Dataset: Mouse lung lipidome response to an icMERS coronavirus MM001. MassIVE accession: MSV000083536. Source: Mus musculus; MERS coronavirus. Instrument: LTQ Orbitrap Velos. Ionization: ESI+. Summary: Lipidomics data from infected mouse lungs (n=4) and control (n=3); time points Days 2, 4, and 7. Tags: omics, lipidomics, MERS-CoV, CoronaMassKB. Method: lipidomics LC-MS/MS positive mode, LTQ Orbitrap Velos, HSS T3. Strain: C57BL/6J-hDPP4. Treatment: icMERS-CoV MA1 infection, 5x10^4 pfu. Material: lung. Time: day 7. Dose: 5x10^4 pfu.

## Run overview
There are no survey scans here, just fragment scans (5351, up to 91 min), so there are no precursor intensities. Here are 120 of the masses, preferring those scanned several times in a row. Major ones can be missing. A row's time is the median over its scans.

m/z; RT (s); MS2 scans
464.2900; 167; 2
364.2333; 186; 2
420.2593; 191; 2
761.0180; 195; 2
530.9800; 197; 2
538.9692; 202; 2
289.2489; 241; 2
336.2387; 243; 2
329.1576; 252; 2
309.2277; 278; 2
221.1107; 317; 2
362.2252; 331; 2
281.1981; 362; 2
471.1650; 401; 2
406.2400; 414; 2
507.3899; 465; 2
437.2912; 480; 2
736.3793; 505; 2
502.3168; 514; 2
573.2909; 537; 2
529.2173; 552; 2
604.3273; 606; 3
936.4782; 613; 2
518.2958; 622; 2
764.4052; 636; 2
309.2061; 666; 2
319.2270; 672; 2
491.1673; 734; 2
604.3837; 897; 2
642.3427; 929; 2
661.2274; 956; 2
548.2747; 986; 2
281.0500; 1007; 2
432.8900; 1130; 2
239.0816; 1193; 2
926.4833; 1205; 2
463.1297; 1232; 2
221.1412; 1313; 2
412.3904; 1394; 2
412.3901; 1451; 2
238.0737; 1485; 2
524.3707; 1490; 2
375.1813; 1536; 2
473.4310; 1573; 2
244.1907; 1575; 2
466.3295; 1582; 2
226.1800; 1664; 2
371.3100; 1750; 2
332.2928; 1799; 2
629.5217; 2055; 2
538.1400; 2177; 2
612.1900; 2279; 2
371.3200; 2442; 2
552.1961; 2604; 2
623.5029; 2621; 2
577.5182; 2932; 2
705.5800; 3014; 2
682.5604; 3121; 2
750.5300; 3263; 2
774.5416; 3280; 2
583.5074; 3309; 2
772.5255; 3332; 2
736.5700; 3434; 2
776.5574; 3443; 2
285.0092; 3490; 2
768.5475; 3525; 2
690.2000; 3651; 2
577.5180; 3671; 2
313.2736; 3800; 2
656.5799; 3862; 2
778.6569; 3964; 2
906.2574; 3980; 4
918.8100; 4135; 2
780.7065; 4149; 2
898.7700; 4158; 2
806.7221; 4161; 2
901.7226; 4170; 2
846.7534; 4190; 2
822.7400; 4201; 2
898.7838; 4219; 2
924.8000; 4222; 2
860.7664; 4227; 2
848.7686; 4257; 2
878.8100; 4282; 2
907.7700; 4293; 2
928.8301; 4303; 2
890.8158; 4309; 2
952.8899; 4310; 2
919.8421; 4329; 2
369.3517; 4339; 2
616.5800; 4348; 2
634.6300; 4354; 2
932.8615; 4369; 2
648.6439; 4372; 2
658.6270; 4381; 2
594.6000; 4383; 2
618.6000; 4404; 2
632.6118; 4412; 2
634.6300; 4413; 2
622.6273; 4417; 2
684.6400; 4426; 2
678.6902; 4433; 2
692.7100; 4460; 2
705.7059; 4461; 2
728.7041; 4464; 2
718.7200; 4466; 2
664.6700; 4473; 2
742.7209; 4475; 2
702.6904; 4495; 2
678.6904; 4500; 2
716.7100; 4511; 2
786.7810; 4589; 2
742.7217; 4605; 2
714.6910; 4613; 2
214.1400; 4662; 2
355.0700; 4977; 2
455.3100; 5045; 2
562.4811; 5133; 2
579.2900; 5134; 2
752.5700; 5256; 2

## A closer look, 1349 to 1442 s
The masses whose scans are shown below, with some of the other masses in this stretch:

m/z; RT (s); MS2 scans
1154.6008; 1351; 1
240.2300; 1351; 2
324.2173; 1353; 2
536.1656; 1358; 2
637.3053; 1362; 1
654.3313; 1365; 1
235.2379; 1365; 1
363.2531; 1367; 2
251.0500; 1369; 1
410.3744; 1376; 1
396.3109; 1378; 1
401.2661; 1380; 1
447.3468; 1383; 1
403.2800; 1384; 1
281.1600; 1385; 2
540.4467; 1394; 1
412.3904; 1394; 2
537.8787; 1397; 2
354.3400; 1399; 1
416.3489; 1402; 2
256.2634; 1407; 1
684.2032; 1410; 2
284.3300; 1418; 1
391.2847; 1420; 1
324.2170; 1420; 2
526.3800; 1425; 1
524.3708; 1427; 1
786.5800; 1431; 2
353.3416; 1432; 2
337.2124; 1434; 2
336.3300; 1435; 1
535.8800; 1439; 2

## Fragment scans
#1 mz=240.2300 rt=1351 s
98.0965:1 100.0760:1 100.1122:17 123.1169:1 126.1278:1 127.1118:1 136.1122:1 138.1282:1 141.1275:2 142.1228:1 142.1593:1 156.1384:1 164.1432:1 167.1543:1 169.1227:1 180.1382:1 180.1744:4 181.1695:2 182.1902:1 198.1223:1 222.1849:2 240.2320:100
Ion C15H30NO+, likely [M+H]+ of C15H29NO; structure open.
Peaks:
98.0965 C6H12N+
100.1122 C6H14N+
123.1169 C9H15+
126.1278 C8H16N+
127.1118 C8H15O+
141.1275 C9H17O+
142.1228 C8H16NO+
156.1384 C9H18NO+
180.1744 C12H22N+
240.2320 C15H30NO+ precursor

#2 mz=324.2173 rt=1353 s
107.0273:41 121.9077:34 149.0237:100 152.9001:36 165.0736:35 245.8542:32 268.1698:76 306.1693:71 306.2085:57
Tentative composition C18H30NO4+.

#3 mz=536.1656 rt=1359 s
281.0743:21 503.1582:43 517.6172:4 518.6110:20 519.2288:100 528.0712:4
Reads as siloxane background ion. A better scan would help confirm this.

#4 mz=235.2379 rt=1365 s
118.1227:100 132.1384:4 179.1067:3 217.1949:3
The ion is C12H31N2O2+.
Peaks:
118.1227 C6H16NO+
132.1384 C7H18NO+

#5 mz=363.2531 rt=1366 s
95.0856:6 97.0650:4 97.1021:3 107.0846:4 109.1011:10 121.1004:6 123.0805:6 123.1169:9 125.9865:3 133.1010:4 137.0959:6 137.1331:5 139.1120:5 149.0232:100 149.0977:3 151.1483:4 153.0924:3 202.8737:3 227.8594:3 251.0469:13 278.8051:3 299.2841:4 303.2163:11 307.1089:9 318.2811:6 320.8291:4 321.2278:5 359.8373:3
[M+H]+ of C22H34O4; a weak lead is Diheptyl phthalate, CCCCCCCOC(=O)c1ccccc1C(=O)OCCCCCCC or something close to it.
Peaks:
95.0856 C7H11+
109.1011 C8H13+
121.1004 C9H13+
123.0805 C8H11O+
123.1169 C9H15+
133.1010 C10H13+
137.0959 C9H13O+
137.1331 C10H17+
139.1120 C9H15O+
149.0232 C8H5O3+

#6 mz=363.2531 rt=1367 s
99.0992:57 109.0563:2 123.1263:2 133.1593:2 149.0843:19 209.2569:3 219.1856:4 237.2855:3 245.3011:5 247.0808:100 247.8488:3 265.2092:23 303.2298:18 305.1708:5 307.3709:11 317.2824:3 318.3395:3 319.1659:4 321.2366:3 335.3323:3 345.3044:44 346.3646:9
Tentative composition C22H35O4+. Much of the strong signal is not assigned to this ion.

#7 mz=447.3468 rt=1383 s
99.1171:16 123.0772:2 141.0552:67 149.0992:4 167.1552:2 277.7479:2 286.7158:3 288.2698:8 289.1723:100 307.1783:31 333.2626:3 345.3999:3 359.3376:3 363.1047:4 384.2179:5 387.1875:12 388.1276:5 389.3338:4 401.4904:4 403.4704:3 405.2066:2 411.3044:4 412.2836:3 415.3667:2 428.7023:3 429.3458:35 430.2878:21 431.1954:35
By mass alone: 141.0552 C7H9O3+, 99.1171 C7H15+. Formula: undetermined. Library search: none.

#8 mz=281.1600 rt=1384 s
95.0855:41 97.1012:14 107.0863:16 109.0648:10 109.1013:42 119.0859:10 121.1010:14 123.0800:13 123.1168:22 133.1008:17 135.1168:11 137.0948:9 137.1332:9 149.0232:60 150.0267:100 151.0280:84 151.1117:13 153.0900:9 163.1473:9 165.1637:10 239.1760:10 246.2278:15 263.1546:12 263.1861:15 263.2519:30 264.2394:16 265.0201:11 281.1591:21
By mass alone: 97.1012 C7H13+. Formula: undetermined. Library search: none.

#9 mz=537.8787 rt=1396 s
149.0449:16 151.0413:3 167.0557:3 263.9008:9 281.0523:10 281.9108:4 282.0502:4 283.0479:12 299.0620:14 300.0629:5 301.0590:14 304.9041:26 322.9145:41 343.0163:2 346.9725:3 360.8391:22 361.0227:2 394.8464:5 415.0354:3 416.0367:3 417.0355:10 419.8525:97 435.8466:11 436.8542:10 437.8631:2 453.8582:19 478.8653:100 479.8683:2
Reads as inorganic or metal-containing ion.

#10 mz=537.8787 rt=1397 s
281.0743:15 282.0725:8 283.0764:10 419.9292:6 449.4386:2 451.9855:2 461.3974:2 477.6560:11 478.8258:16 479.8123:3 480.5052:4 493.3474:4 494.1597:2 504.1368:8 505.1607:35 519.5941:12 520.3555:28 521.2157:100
Reads as inorganic or metal-containing ion. A better scan would help confirm this.

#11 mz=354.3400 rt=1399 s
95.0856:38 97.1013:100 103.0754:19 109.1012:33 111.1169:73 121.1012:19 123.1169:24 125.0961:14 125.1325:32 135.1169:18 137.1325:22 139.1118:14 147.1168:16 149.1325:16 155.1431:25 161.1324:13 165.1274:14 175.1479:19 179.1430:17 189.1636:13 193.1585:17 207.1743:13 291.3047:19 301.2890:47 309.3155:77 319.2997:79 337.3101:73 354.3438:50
By mass alone: 149.1325 C11H17+, 147.1168 C11H15+, 137.1325 C10H17+, 135.1169 C10H15+, 125.1325 C9H17+, 123.1169 C9H15+, 121.1012 C9H13+, 111.1169 C8H15+, 109.1012 C8H13+, 97.1013 C7H13+, 95.0856 C7H11+. Formula: undetermined. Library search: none.

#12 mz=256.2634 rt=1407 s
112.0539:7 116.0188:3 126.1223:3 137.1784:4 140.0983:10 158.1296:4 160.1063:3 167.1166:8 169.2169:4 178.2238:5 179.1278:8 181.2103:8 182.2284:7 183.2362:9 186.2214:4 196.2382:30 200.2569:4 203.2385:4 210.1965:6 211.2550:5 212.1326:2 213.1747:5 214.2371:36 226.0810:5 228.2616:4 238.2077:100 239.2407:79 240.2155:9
Tentative composition C16H34NO+.

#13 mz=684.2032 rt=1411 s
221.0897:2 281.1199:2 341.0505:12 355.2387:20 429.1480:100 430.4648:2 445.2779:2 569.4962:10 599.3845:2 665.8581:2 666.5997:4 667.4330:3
Reads as siloxane background ion. A better scan would help confirm this.

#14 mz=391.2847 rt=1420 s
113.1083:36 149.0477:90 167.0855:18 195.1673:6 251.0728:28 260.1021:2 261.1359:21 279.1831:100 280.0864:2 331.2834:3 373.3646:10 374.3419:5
Tentative composition C24H39O4+. A better scan would help confirm this. Much of the strong signal is not assigned to this ion.

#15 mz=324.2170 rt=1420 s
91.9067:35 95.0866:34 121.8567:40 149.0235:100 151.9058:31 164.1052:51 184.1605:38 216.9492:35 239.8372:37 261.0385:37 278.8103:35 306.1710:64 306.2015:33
Tentative composition C18H30NO4+.

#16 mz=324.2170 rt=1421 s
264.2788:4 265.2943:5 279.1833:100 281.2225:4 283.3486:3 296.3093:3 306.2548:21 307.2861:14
Tentative composition C18H30NO4+.
Peaks:
279.1833 C16H25NO3+•

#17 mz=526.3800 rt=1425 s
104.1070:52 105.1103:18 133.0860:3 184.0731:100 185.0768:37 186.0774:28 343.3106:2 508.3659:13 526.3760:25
Tentative composition C26H55NO7P+. The selected precursor is its M+2 isotope peak.

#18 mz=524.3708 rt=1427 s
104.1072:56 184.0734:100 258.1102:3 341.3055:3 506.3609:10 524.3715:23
Lipid: LPC 18:0 (C26H54NO7P, [M+H]+).
Peaks:
104.1072 C5H14NO+
184.0734 C5H15NO4P+
506.3609 C26H53NO6P+
524.3715 C26H55NO7P+ precursor

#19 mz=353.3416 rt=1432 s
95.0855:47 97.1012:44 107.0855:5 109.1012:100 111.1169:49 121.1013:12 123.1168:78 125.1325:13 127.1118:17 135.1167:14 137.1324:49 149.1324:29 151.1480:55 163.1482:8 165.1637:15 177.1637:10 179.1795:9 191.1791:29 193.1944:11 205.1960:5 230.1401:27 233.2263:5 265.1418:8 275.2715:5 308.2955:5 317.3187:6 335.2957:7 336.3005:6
Ion C23H45O2+, likely [M+H]+ of C23H44O2; structure open.
Peaks:
95.0855 C7H11+
97.1012 C7H13+
107.0855 C8H11+
109.1012 C8H13+
111.1169 C8H15+
121.1013 C9H13+
123.1168 C9H15+
125.1325 C9H17+
127.1118 C8H15O+
135.1167 C10H15+
137.1324 C10H17+
149.1324 C11H17+
151.1480 C11H19+
163.1482 C12H19+
165.1637 C12H21+
177.1637 C13H21+
179.1795 C13H23+
191.1791 C14H23+
193.1944 C14H25+
275.2715 C20H35+
317.3187 C23H41+

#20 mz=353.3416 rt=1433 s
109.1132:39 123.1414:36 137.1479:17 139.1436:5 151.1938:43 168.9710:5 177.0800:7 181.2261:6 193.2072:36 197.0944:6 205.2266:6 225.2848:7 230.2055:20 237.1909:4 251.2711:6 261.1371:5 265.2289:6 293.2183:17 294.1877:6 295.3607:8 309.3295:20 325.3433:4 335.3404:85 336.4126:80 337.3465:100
The ion is C23H45O2+. A better scan would help confirm this. Much of the strong signal is not assigned to this ion.

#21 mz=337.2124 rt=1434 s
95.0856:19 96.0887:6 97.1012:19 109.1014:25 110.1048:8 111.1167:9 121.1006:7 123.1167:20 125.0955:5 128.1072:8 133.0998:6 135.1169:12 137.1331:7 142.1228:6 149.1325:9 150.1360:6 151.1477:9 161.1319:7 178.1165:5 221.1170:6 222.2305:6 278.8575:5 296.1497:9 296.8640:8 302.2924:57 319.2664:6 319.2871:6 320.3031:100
By mass alone: 161.1319 C12H17+, 151.1477 C11H19+, 149.1325 C11H17+, 137.1331 C10H17+, 135.1169 C10H15+, 123.1167 C9H15+, 121.1006 C9H13+, 111.1167 C8H15+, 109.1014 C8H13+, 97.1012 C7H13+, 95.0856 C7H11+. Formula: undetermined. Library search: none.

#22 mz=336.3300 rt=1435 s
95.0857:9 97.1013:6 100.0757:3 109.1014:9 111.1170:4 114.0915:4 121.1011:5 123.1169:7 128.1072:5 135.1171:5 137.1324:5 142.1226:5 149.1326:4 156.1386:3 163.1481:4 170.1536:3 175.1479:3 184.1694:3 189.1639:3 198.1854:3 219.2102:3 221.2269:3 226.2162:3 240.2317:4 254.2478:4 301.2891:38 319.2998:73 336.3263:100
By mass alone: 135.1171 C10H15+, 123.1169 C9H15+, 121.1011 C9H13+, 111.1170 C8H15+, 109.1014 C8H13+, 97.1013 C7H13+, 95.0857 C7H11+. Formula: undetermined. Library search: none.

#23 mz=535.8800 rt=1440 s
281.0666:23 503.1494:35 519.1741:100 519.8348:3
Reads as siloxane background ion. A better scan would help confirm this.

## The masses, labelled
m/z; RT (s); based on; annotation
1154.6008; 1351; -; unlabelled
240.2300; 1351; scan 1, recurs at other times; probably C15H29NO [M+H]+ (perhaps background, or a peak's tail)
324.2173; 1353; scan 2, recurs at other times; tentatively C18H30NO4+ (perhaps background, or a peak's tail)
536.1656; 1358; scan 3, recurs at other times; probably a siloxane background ion (perhaps background, or a peak's tail)
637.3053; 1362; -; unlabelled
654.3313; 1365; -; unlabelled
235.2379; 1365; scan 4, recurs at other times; C12H31N2O2+ (perhaps background, or a peak's tail)
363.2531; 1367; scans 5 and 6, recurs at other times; tentatively Diheptyl phthalate or an isomer, C22H34O4 [M+H]+, usually a lab contaminant (perhaps background, or a peak's tail)
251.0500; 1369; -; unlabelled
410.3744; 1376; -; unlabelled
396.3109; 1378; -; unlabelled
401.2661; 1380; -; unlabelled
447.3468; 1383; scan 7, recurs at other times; unlabelled (perhaps background, or a peak's tail)
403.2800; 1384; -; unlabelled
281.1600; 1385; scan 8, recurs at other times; unlabelled (perhaps background, or a peak's tail)
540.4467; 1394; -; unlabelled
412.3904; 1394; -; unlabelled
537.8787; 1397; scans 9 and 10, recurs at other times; probably an inorganic or metal-containing ion (perhaps background, or a peak's tail)
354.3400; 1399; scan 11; unlabelled
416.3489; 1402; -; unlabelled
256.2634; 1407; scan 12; tentatively C16H34NO+
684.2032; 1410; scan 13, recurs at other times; probably a siloxane background ion (perhaps background, or a peak's tail)
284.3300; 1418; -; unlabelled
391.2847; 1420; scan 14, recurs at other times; tentatively C24H39O4+ (the spectrum may be mixed) (perhaps background, or a peak's tail)
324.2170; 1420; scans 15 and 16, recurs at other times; tentatively C18H30NO4+ (perhaps background, or a peak's tail)
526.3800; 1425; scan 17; perhaps an isotope peak of C26H55NO7P+
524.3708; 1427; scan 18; LPC 18:0, C26H54NO7P [M+H]+
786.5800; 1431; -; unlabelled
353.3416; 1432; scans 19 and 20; probably C23H44O2 [M+H]+
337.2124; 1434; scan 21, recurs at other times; unlabelled (perhaps background, or a peak's tail)
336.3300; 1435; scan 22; unlabelled
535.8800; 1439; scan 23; probably a siloxane background ion